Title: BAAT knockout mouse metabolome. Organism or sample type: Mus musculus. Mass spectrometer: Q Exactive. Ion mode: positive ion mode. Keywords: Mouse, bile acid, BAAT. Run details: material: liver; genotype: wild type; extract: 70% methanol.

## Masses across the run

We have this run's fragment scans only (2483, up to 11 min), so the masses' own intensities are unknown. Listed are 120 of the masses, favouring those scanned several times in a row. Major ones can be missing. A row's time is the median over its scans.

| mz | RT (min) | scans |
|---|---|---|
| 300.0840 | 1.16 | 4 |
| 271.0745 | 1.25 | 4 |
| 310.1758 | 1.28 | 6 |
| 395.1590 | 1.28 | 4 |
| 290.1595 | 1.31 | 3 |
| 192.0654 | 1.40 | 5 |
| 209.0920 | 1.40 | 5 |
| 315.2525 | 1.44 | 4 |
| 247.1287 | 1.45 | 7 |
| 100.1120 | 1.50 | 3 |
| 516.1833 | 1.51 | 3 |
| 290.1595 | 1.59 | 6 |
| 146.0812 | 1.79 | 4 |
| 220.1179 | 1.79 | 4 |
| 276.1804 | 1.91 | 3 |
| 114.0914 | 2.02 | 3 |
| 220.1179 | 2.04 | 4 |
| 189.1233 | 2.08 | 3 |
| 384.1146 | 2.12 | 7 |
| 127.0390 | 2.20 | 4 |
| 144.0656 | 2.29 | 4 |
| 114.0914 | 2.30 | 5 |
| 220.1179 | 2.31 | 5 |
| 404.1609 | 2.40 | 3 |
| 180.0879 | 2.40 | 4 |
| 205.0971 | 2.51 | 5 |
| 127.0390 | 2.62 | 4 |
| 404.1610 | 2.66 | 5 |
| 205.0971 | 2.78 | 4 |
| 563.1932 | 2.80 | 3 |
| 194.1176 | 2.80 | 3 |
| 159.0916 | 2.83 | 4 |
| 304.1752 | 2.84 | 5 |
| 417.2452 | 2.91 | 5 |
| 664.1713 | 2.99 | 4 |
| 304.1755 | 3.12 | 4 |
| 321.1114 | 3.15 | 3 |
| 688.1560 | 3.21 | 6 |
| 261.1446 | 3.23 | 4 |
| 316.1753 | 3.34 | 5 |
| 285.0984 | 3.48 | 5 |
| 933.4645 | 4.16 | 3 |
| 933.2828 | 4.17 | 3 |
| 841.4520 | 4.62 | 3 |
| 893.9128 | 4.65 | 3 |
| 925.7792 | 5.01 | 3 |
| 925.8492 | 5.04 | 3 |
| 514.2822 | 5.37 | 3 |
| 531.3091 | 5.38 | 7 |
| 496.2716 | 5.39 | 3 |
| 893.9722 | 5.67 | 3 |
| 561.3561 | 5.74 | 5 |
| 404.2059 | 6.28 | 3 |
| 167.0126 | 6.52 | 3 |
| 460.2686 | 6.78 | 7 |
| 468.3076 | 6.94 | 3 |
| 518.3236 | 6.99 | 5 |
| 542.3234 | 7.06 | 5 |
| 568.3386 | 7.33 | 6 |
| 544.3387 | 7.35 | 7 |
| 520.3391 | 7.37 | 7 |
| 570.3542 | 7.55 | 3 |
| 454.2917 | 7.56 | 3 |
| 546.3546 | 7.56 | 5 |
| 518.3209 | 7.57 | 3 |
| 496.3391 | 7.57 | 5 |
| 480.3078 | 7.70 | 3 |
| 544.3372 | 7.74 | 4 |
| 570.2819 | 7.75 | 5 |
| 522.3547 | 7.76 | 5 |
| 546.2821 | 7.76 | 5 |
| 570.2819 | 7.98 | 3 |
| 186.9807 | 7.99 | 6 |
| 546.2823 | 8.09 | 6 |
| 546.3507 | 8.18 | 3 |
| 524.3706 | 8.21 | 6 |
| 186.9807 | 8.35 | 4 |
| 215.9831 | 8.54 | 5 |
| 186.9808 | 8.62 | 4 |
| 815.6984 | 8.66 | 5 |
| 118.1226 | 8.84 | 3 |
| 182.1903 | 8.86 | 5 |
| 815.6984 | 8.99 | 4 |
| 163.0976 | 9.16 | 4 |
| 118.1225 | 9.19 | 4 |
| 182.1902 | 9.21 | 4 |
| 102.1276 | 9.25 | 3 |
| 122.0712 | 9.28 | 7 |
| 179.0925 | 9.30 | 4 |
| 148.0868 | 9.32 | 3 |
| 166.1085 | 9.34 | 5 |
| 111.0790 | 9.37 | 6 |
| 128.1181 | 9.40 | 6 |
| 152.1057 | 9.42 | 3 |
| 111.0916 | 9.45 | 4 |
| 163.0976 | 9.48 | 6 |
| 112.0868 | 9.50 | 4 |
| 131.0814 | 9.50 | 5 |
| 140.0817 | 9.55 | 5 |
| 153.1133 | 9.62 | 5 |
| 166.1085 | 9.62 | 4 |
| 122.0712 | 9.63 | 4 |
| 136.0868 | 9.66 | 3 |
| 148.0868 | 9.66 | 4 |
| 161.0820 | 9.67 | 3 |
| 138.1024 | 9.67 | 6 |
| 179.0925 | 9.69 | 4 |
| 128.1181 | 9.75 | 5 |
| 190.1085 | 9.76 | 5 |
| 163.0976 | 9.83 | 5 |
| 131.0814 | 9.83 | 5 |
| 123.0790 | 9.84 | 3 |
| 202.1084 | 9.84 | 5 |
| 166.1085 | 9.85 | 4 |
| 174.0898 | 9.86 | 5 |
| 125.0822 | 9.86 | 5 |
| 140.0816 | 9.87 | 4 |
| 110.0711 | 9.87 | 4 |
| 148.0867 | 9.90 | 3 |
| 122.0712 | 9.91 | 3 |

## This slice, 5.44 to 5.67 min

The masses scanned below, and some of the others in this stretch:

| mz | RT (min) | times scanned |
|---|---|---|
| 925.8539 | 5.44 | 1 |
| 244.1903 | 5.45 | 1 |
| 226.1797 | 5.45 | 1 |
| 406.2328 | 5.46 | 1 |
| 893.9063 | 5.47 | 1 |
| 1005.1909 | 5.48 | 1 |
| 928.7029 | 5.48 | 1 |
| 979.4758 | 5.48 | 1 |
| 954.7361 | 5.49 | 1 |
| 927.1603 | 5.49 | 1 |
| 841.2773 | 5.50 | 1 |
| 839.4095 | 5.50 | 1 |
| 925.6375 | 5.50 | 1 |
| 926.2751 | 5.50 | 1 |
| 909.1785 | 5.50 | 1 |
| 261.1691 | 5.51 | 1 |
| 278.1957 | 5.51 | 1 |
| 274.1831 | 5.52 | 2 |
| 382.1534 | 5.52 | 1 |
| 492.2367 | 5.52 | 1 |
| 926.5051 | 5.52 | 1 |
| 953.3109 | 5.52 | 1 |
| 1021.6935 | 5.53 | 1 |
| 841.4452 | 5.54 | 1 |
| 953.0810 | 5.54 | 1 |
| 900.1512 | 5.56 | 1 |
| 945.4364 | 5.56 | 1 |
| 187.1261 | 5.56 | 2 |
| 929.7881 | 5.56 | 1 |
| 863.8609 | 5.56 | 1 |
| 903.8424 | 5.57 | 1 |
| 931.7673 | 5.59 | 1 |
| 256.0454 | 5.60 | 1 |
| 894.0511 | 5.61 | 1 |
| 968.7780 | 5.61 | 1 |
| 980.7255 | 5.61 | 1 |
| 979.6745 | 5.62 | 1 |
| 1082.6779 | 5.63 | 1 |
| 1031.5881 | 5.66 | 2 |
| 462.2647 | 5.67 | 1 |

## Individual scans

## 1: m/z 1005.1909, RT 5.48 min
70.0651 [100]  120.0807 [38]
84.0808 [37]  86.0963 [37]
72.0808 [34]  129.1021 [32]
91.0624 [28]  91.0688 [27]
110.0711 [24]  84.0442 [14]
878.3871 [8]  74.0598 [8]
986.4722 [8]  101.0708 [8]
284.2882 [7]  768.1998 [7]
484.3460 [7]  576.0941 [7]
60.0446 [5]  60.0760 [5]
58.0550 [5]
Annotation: By mass alone: 129.1021 C6H13N2O+, 120.0807 C8H10N+, 110.0711 C5H8N3+, 101.0708 C4H9N2O+, 86.0963 C5H12N+, 84.0808 C5H10N+, 84.0442 C4H6NO+, 74.0598 C3H8NO+, 72.0808 C4H10N+, 70.0651 C4H8N+, 60.0446 C2H6NO+.

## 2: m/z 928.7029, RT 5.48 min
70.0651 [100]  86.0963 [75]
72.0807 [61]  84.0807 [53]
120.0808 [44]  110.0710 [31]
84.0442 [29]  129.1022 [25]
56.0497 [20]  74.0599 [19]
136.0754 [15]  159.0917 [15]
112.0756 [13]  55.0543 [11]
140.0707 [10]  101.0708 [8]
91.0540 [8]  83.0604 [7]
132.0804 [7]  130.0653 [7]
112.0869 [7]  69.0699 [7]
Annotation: By mass alone: 159.0917 C10H11N2+, 140.0707 C7H10NO2+, 136.0754 C8H10NO+, 132.0804 C9H10N+, 130.0653 C9H8N+, 129.1022 C6H13N2O+, 120.0808 C8H10N+, 112.0869 C5H10N3+, 112.0756 C6H10NO+, 110.0710 C5H8N3+, 101.0708 C4H9N2O+, 91.0540 C7H7+, 86.0963 C5H12N+, 84.0807 C5H10N+, 84.0442 C4H6NO+, 83.0604 C4H7N2+, 74.0599 C3H8NO+, 72.0807 C4H10N+, 70.0651 C4H8N+, 69.0699 C5H9+, 56.0497 C3H6N+, 55.0543 C4H7+.

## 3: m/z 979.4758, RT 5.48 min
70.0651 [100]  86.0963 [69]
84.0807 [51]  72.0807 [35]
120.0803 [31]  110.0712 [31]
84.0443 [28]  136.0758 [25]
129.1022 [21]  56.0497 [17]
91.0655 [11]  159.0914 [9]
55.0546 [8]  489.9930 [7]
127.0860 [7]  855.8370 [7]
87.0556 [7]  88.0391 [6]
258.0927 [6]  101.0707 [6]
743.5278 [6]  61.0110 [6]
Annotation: By mass alone: 159.0914 C10H11N2+, 136.0758 C8H10NO+, 129.1022 C6H13N2O+, 120.0803 C8H10N+, 110.0712 C5H8N3+, 101.0707 C4H9N2O+, 88.0391 C3H6NO2+, 87.0556 C3H7N2O+, 86.0963 C5H12N+, 84.0807 C5H10N+, 84.0443 C4H6NO+, 72.0807 C4H10N+, 70.0651 C4H8N+, 56.0497 C3H6N+, 55.0546 C4H7+.

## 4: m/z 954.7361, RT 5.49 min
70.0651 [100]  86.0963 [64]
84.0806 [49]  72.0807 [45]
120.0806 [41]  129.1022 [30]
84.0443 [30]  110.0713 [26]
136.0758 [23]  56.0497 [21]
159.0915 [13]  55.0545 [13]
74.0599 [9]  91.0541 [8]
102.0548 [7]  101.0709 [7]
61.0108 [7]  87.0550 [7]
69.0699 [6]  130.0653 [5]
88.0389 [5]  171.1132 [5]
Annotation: By mass alone: 171.1132 C8H15N2O2+, 159.0915 C10H11N2+, 136.0758 C8H10NO+, 130.0653 C9H8N+, 129.1022 C6H13N2O+, 120.0806 C8H10N+, 110.0713 C5H8N3+, 102.0548 C4H8NO2+, 101.0709 C4H9N2O+, 91.0541 C7H7+, 88.0389 C3H6NO2+, 87.0550 C3H7N2O+, 86.0963 C5H12N+, 84.0806 C5H10N+, 84.0443 C4H6NO+, 74.0599 C3H8NO+, 72.0807 C4H10N+, 70.0651 C4H8N+, 69.0699 C5H9+, 56.0497 C3H6N+, 55.0545 C4H7+.

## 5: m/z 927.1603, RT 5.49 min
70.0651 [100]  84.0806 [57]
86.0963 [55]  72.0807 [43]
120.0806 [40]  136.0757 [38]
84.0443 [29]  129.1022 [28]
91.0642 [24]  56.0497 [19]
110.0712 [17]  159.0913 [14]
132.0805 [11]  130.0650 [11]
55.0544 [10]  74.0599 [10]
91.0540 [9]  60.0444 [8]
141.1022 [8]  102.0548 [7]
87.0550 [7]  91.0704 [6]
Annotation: By mass alone: 159.0913 C10H11N2+, 141.1022 C7H13N2O+, 136.0757 C8H10NO+, 132.0805 C9H10N+, 130.0650 C9H8N+, 129.1022 C6H13N2O+, 120.0806 C8H10N+, 110.0712 C5H8N3+, 102.0548 C4H8NO2+, 91.0540 C7H7+, 87.0550 C3H7N2O+, 86.0963 C5H12N+, 84.0806 C5H10N+, 84.0443 C4H6NO+, 74.0599 C3H8NO+, 72.0807 C4H10N+, 70.0651 C4H8N+, 60.0444 C2H6NO+, 56.0497 C3H6N+, 55.0544 C4H7+.

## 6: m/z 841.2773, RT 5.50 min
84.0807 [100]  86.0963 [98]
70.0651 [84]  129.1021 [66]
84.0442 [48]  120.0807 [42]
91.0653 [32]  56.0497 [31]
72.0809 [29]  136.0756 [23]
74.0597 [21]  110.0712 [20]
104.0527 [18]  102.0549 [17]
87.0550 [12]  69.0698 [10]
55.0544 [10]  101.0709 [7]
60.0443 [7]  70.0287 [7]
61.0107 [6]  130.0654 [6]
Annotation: By mass alone: 136.0756 C8H10NO+, 130.0654 C9H8N+, 129.1021 C6H13N2O+, 120.0807 C8H10N+, 110.0712 C5H8N3+, 102.0549 C4H8NO2+, 101.0709 C4H9N2O+, 87.0550 C3H7N2O+, 86.0963 C5H12N+, 84.0807 C5H10N+, 84.0442 C4H6NO+, 74.0597 C3H8NO+, 72.0809 C4H10N+, 70.0651 C4H8N+, 70.0287 C3H4NO+, 69.0698 C5H9+, 60.0443 C2H6NO+, 56.0497 C3H6N+, 55.0544 C4H7+.

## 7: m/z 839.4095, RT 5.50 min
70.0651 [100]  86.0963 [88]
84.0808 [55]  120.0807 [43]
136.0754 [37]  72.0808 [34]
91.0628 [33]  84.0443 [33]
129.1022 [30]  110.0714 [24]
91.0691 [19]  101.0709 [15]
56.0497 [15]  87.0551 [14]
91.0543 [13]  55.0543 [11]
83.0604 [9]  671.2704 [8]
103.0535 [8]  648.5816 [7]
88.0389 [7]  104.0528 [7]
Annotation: By mass alone: 136.0754 C8H10NO+, 129.1022 C6H13N2O+, 120.0807 C8H10N+, 110.0714 C5H8N3+, 103.0535 C8H7+, 101.0709 C4H9N2O+, 91.0543 C7H7+, 88.0389 C3H6NO2+, 87.0551 C3H7N2O+, 86.0963 C5H12N+, 84.0808 C5H10N+, 84.0443 C4H6NO+, 83.0604 C4H7N2+, 72.0808 C4H10N+, 70.0651 C4H8N+, 56.0497 C3H6N+, 55.0543 C4H7+.

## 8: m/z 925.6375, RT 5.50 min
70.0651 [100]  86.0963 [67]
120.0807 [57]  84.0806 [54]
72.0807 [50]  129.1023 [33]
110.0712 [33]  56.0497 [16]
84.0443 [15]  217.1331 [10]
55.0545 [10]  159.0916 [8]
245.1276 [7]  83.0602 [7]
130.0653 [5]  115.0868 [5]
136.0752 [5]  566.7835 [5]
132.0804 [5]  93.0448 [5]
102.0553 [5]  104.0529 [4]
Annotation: By mass alone: 159.0916 C10H11N2+, 136.0752 C8H10NO+, 130.0653 C9H8N+, 129.1023 C6H13N2O+, 120.0807 C8H10N+, 115.0868 C5H11N2O+, 110.0712 C5H8N3+, 86.0963 C5H12N+, 84.0806 C5H10N+, 84.0443 C4H6NO+, 83.0602 C4H7N2+, 72.0807 C4H10N+, 70.0651 C4H8N+, 56.0497 C3H6N+, 55.0545 C4H7+.

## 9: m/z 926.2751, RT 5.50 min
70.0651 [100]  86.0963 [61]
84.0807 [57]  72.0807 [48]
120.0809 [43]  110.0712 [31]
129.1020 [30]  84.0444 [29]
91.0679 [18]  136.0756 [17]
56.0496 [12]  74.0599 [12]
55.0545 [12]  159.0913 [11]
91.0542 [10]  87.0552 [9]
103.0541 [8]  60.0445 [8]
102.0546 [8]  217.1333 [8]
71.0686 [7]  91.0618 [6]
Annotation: Best ion formula, uncertain: C46H48N5O12S2+. Another ion of the same compound would help confirm this.
Annotated peaks: 55.0545 C4H7+; 56.0496 C3H6N+; 60.0445 C2H6NO+; 70.0651 C4H8N+; 72.0807 C4H10N+; 74.0599 C3H8NO+; 84.0444 C4H6NO+; 84.0807 C5H10N+; 86.0963 C5H12N+; 87.0552 C3H7N2O+; 91.0542 C7H7+; 102.0546 C4H8NO2+; 103.0541 C8H7+; 110.0712 C5H8N3+; 120.0809 C8H10N+; 129.1020 C6H13N2O+; 136.0756 C8H10NO+; 159.0913 C10H11N2+; 217.1333 C13H17N2O+

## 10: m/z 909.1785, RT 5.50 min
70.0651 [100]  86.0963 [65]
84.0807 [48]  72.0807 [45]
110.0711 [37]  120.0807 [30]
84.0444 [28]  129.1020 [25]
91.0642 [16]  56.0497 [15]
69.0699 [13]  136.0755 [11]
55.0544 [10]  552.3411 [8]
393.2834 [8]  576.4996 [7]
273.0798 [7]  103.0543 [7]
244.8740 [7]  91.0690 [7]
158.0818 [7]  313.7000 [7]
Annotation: By mass alone: 136.0755 C8H10NO+, 129.1020 C6H13N2O+, 120.0807 C8H10N+, 110.0711 C5H8N3+, 103.0543 C8H7+, 86.0963 C5H12N+, 84.0807 C5H10N+, 84.0444 C4H6NO+, 72.0807 C4H10N+, 70.0651 C4H8N+, 69.0699 C5H9+, 56.0497 C3H6N+, 55.0544 C4H7+.

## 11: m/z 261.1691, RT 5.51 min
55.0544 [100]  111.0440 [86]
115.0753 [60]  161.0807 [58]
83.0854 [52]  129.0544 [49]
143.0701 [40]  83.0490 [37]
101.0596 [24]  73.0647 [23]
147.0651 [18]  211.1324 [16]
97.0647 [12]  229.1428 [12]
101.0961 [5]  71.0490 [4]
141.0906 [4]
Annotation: Ion formula C13H25O5+; adduct and structure open.
Annotated peaks: 55.0544 C4H7+; 71.0490 C4H7O+; 73.0647 C4H9O+; 83.0490 C5H7O+; 83.0854 C6H11+; 97.0647 C6H9O+; 101.0596 C5H9O2+; 101.0961 C6H13O+; 111.0440 C6H7O2+; 115.0753 C6H11O2+; 129.0544 C6H9O3+; 143.0701 C7H11O3+; 147.0651 C6H11O4+; 161.0807 C7H13O4+; 211.1324 C12H19O3+; 229.1428 C12H21O4+ loss of CH4O

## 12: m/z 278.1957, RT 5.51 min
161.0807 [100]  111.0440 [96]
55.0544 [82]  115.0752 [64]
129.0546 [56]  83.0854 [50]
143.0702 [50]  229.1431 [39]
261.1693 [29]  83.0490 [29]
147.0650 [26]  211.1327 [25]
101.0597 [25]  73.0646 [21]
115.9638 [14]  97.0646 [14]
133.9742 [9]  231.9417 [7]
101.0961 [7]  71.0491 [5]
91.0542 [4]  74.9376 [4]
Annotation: Likely formula C13H24O5 ([M+NH4]+, ion C13H28NO5+).
Annotated peaks: 55.0544 C4H7+; 71.0491 C4H7O+; 73.0646 C4H9O+; 83.0490 C5H7O+; 83.0854 C6H11+; 91.0542 C7H7+; 97.0646 C6H9O+; 101.0597 C5H9O2+; 101.0961 C6H13O+; 111.0440 C6H7O2+; 115.0752 C6H11O2+; 129.0546 C6H9O3+; 143.0702 C7H11O3+; 147.0650 C6H11O4+; 161.0807 C7H13O4+; 211.1327 C12H19O3+; 229.1431 C12H21O4+; 261.1693 C13H25O5+ loss of NH3

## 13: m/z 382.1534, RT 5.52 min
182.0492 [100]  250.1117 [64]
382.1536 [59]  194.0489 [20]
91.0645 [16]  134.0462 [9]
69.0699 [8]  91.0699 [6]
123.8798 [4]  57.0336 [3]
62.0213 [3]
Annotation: [M+H]+ of C16H23N5O4S, probably CSc1nc(NCC=C(C)C)c2ncn(C3OC(CO)C(O)C3O)c2n1. Likely class: Purine nucleosides.
Annotated peaks: 69.0699 C5H9+ from *CC=C(C)C; 134.0462 C5H4N5+; 182.0492 C6H8N5S+; 250.1117 C11H16N5S+ from *n1cnc2c(NCC=C(C)C)nc(SC)nc21; 382.1536 C16H24N5O4S+ precursor
Ranked candidates for C16H23N5O4S [M+H]+: CSc1nc(NCC=C(C)C)c2ncn(C3OC(CO)C(O)C3O)c2n1 0.77; other 0.23

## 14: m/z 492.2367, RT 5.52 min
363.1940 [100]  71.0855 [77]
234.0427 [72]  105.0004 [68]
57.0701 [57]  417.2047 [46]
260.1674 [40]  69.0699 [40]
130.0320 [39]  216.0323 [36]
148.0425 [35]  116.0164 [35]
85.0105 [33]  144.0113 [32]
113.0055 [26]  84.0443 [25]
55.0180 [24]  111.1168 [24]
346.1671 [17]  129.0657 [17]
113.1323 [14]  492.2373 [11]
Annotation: Likely formula C21H37N3O8S ([M+H]+, ion C21H38N3O8S+). Likely class: Carboxylic acids and derivatives.
Annotated peaks: 55.0180 C3H3O+; 57.0701 C4H9+; 69.0699 C5H9+; 71.0855 C5H11+; 84.0443 C4H6NO+; 85.0105 C4H5S+; 105.0004 C3H5O2S+; 111.1168 C8H15+; 113.0055 C5H5OS+; 113.1323 C8H17+; 116.0164 C4H6NOS+; 129.0657 C5H9N2O2+; 130.0320 C5H8NOS+; 144.0113 C5H6NO2S+; 148.0425 C5H10NO2S+; 216.0323 C8H10NO4S+; 234.0427 C8H12NO5S+; 260.1674 C13H26NO2S+; 346.1671 C16H28NO5S+; 363.1940 C16H31N2O5S+; 417.2047 C19H33N2O6S+ loss of C2H5NO2; 492.2373 C21H38N3O8S+ precursor
Ranked candidates for C21H37N3O8S [M+H]+: CCCCC(CC)COC(=O)CCSCC(NC(=O)CCC(N)C(=O)O)C(=O)NCC(=O)O (in silico) 0.13; CCCCCCCCOC(=O)CCSCC(NC(=O)CCC(N)C(=O)O)C(=O)NCC(=O)O (in silico) 0.04; other 0.83

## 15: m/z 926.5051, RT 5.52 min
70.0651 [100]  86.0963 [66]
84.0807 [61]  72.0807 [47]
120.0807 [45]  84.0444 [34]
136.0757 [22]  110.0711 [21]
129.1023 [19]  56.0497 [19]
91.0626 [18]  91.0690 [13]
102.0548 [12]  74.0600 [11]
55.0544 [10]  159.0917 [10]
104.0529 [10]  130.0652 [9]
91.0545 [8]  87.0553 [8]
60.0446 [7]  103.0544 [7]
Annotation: By mass alone: 159.0917 C10H11N2+, 136.0757 C8H10NO+, 130.0652 C9H8N+, 129.1023 C6H13N2O+, 120.0807 C8H10N+, 110.0711 C5H8N3+, 103.0544 C8H7+, 102.0548 C4H8NO2+, 91.0545 C7H7+, 87.0553 C3H7N2O+, 86.0963 C5H12N+, 84.0807 C5H10N+, 84.0444 C4H6NO+, 74.0600 C3H8NO+, 72.0807 C4H10N+, 70.0651 C4H8N+, 60.0446 C2H6NO+, 56.0497 C3H6N+, 55.0544 C4H7+.

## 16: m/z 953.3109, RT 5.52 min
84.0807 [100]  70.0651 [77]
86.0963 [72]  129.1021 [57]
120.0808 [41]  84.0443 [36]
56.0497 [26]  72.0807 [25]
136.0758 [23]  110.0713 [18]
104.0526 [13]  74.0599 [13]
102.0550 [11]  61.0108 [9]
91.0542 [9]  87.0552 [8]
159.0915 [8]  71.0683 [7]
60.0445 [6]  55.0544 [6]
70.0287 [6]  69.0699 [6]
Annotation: By mass alone: 159.0915 C10H11N2+, 136.0758 C8H10NO+, 129.1021 C6H13N2O+, 120.0808 C8H10N+, 110.0713 C5H8N3+, 102.0550 C4H8NO2+, 91.0542 C7H7+, 87.0552 C3H7N2O+, 86.0963 C5H12N+, 84.0807 C5H10N+, 84.0443 C4H6NO+, 74.0599 C3H8NO+, 72.0807 C4H10N+, 70.0651 C4H8N+, 70.0287 C3H4NO+, 69.0699 C5H9+, 60.0445 C2H6NO+, 56.0497 C3H6N+, 55.0544 C4H7+.

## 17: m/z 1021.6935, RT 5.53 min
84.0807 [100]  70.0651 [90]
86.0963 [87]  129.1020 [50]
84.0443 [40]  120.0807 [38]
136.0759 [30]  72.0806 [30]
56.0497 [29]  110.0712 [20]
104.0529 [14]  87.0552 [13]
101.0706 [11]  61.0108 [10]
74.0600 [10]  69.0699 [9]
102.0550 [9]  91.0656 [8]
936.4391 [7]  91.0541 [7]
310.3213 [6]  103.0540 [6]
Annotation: By mass alone: 136.0759 C8H10NO+, 129.1020 C6H13N2O+, 120.0807 C8H10N+, 110.0712 C5H8N3+, 103.0540 C8H7+, 102.0550 C4H8NO2+, 101.0706 C4H9N2O+, 91.0541 C7H7+, 87.0552 C3H7N2O+, 86.0963 C5H12N+, 84.0807 C5H10N+, 84.0443 C4H6NO+, 74.0600 C3H8NO+, 72.0806 C4H10N+, 70.0651 C4H8N+, 69.0699 C5H9+, 56.0497 C3H6N+.

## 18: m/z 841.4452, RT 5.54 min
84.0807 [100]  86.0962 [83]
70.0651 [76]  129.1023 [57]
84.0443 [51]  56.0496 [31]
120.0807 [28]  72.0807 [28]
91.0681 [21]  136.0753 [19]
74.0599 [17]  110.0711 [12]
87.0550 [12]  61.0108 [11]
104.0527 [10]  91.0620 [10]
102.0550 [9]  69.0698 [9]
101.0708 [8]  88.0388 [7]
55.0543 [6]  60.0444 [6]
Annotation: By mass alone: 136.0753 C8H10NO+, 129.1023 C6H13N2O+, 120.0807 C8H10N+, 110.0711 C5H8N3+, 102.0550 C4H8NO2+, 101.0708 C4H9N2O+, 88.0388 C3H6NO2+, 87.0550 C3H7N2O+, 86.0962 C5H12N+, 84.0807 C5H10N+, 84.0443 C4H6NO+, 74.0599 C3H8NO+, 72.0807 C4H10N+, 70.0651 C4H8N+, 69.0698 C5H9+, 60.0444 C2H6NO+, 56.0496 C3H6N+, 55.0543 C4H7+.

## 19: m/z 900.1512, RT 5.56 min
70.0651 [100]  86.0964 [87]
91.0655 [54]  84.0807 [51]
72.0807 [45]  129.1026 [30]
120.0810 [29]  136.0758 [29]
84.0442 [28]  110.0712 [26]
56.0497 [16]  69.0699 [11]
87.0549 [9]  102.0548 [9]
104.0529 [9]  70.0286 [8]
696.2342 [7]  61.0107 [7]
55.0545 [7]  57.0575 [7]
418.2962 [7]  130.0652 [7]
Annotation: By mass alone: 136.0758 C8H10NO+, 130.0652 C9H8N+, 129.1026 C6H13N2O+, 120.0810 C8H10N+, 110.0712 C5H8N3+, 102.0548 C4H8NO2+, 87.0549 C3H7N2O+, 86.0964 C5H12N+, 84.0807 C5H10N+, 84.0442 C4H6NO+, 72.0807 C4H10N+, 70.0651 C4H8N+, 70.0286 C3H4NO+, 69.0699 C5H9+, 56.0497 C3H6N+, 55.0545 C4H7+.

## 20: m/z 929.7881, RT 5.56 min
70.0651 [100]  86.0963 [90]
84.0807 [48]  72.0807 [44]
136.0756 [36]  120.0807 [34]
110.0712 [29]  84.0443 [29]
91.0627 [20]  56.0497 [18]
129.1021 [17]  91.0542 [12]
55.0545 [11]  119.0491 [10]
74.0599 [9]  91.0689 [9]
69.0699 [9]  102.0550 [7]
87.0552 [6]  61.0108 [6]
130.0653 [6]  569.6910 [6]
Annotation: By mass alone: 136.0756 C8H10NO+, 130.0653 C9H8N+, 129.1021 C6H13N2O+, 120.0807 C8H10N+, 110.0712 C5H8N3+, 102.0550 C4H8NO2+, 91.0542 C7H7+, 87.0552 C3H7N2O+, 86.0963 C5H12N+, 84.0807 C5H10N+, 84.0443 C4H6NO+, 74.0599 C3H8NO+, 72.0807 C4H10N+, 70.0651 C4H8N+, 69.0699 C5H9+, 56.0497 C3H6N+, 55.0545 C4H7+.

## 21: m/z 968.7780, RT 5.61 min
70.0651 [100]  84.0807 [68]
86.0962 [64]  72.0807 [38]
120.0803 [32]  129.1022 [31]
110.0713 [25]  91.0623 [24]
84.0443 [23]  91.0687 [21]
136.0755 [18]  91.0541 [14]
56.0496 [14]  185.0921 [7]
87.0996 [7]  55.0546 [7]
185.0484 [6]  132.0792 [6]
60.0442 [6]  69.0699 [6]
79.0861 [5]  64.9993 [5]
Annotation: By mass alone: 136.0755 C8H10NO+, 129.1022 C6H13N2O+, 120.0803 C8H10N+, 110.0713 C5H8N3+, 91.0541 C7H7+, 86.0962 C5H12N+, 84.0807 C5H10N+, 84.0443 C4H6NO+, 72.0807 C4H10N+, 70.0651 C4H8N+, 69.0699 C5H9+, 60.0442 C2H6NO+, 56.0496 C3H6N+, 55.0546 C4H7+.

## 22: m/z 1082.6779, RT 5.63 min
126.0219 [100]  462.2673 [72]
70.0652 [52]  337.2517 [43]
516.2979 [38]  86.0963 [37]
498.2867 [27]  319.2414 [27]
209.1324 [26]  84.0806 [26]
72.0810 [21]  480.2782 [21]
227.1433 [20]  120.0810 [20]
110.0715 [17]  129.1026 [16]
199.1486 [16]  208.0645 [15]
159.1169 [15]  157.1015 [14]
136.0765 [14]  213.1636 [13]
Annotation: By mass alone: 159.1169 C12H15+, 157.1015 C12H13+, 129.1026 C6H13N2O+, 120.0810 C8H10N+, 110.0715 C5H8N3+, 86.0963 C5H12N+, 84.0806 C5H10N+, 72.0810 C4H10N+, 70.0652 C4H8N+.

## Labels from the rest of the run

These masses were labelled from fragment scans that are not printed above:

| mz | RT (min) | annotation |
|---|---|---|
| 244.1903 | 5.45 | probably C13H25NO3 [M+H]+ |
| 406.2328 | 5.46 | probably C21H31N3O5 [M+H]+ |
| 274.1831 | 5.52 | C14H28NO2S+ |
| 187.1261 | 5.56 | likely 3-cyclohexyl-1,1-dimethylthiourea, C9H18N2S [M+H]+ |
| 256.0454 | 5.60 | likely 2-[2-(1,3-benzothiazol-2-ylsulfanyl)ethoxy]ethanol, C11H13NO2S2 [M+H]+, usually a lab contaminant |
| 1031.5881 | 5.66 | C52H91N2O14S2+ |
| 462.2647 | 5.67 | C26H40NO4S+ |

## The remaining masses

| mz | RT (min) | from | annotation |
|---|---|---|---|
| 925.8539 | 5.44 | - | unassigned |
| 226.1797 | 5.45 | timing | probably [M+H-H2O]+ of the molecule that gives 244.1903 (C13H25NO3) |
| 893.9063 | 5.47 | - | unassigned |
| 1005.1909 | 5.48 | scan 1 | unassigned |
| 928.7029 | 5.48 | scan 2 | unassigned |
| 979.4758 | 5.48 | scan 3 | unassigned |
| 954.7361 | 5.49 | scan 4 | unassigned |
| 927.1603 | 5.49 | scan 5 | unassigned |
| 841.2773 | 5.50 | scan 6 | unassigned |
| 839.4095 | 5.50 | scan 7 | unassigned |
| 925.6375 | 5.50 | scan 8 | unassigned |
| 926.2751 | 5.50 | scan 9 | tentatively C46H48N5O12S2+ |
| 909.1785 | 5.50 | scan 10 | unassigned |
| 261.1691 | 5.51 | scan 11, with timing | probably [M+H]+ of the molecule that gives 278.1957 (C13H24O5) |
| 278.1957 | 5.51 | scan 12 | probably C13H24O5 [M+NH4]+ |
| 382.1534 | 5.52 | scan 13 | likely CSc1nc(NCC=C(C)C)c2ncn(C3OC(CO)C(O)C3O)c2n1, C16H23N5O4S [M+H]+ |
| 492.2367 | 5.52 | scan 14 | probably C21H37N3O8S [M+H]+ |
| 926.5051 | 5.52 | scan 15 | unassigned |
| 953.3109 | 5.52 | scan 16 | unassigned |
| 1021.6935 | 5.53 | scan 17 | unassigned |
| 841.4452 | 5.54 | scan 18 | unassigned |
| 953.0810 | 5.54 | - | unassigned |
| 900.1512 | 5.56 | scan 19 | unassigned |
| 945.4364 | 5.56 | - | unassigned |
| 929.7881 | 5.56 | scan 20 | unassigned |
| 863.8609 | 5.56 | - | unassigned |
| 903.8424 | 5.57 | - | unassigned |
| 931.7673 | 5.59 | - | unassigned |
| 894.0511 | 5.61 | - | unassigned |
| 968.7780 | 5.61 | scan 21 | unassigned |
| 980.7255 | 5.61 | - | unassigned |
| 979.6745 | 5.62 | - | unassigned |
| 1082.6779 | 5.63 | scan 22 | unassigned |

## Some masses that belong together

- At 5.45 min, 2 masses probably come from one molecule, C13H25NO3: 244.1903 [M+H]+ and 226.1797 [M+H-H2O]+.
- At 5.51 min, 2 masses probably come from one molecule, C13H24O5: 278.1957 [M+NH4]+ and 261.1691 [M+H]+.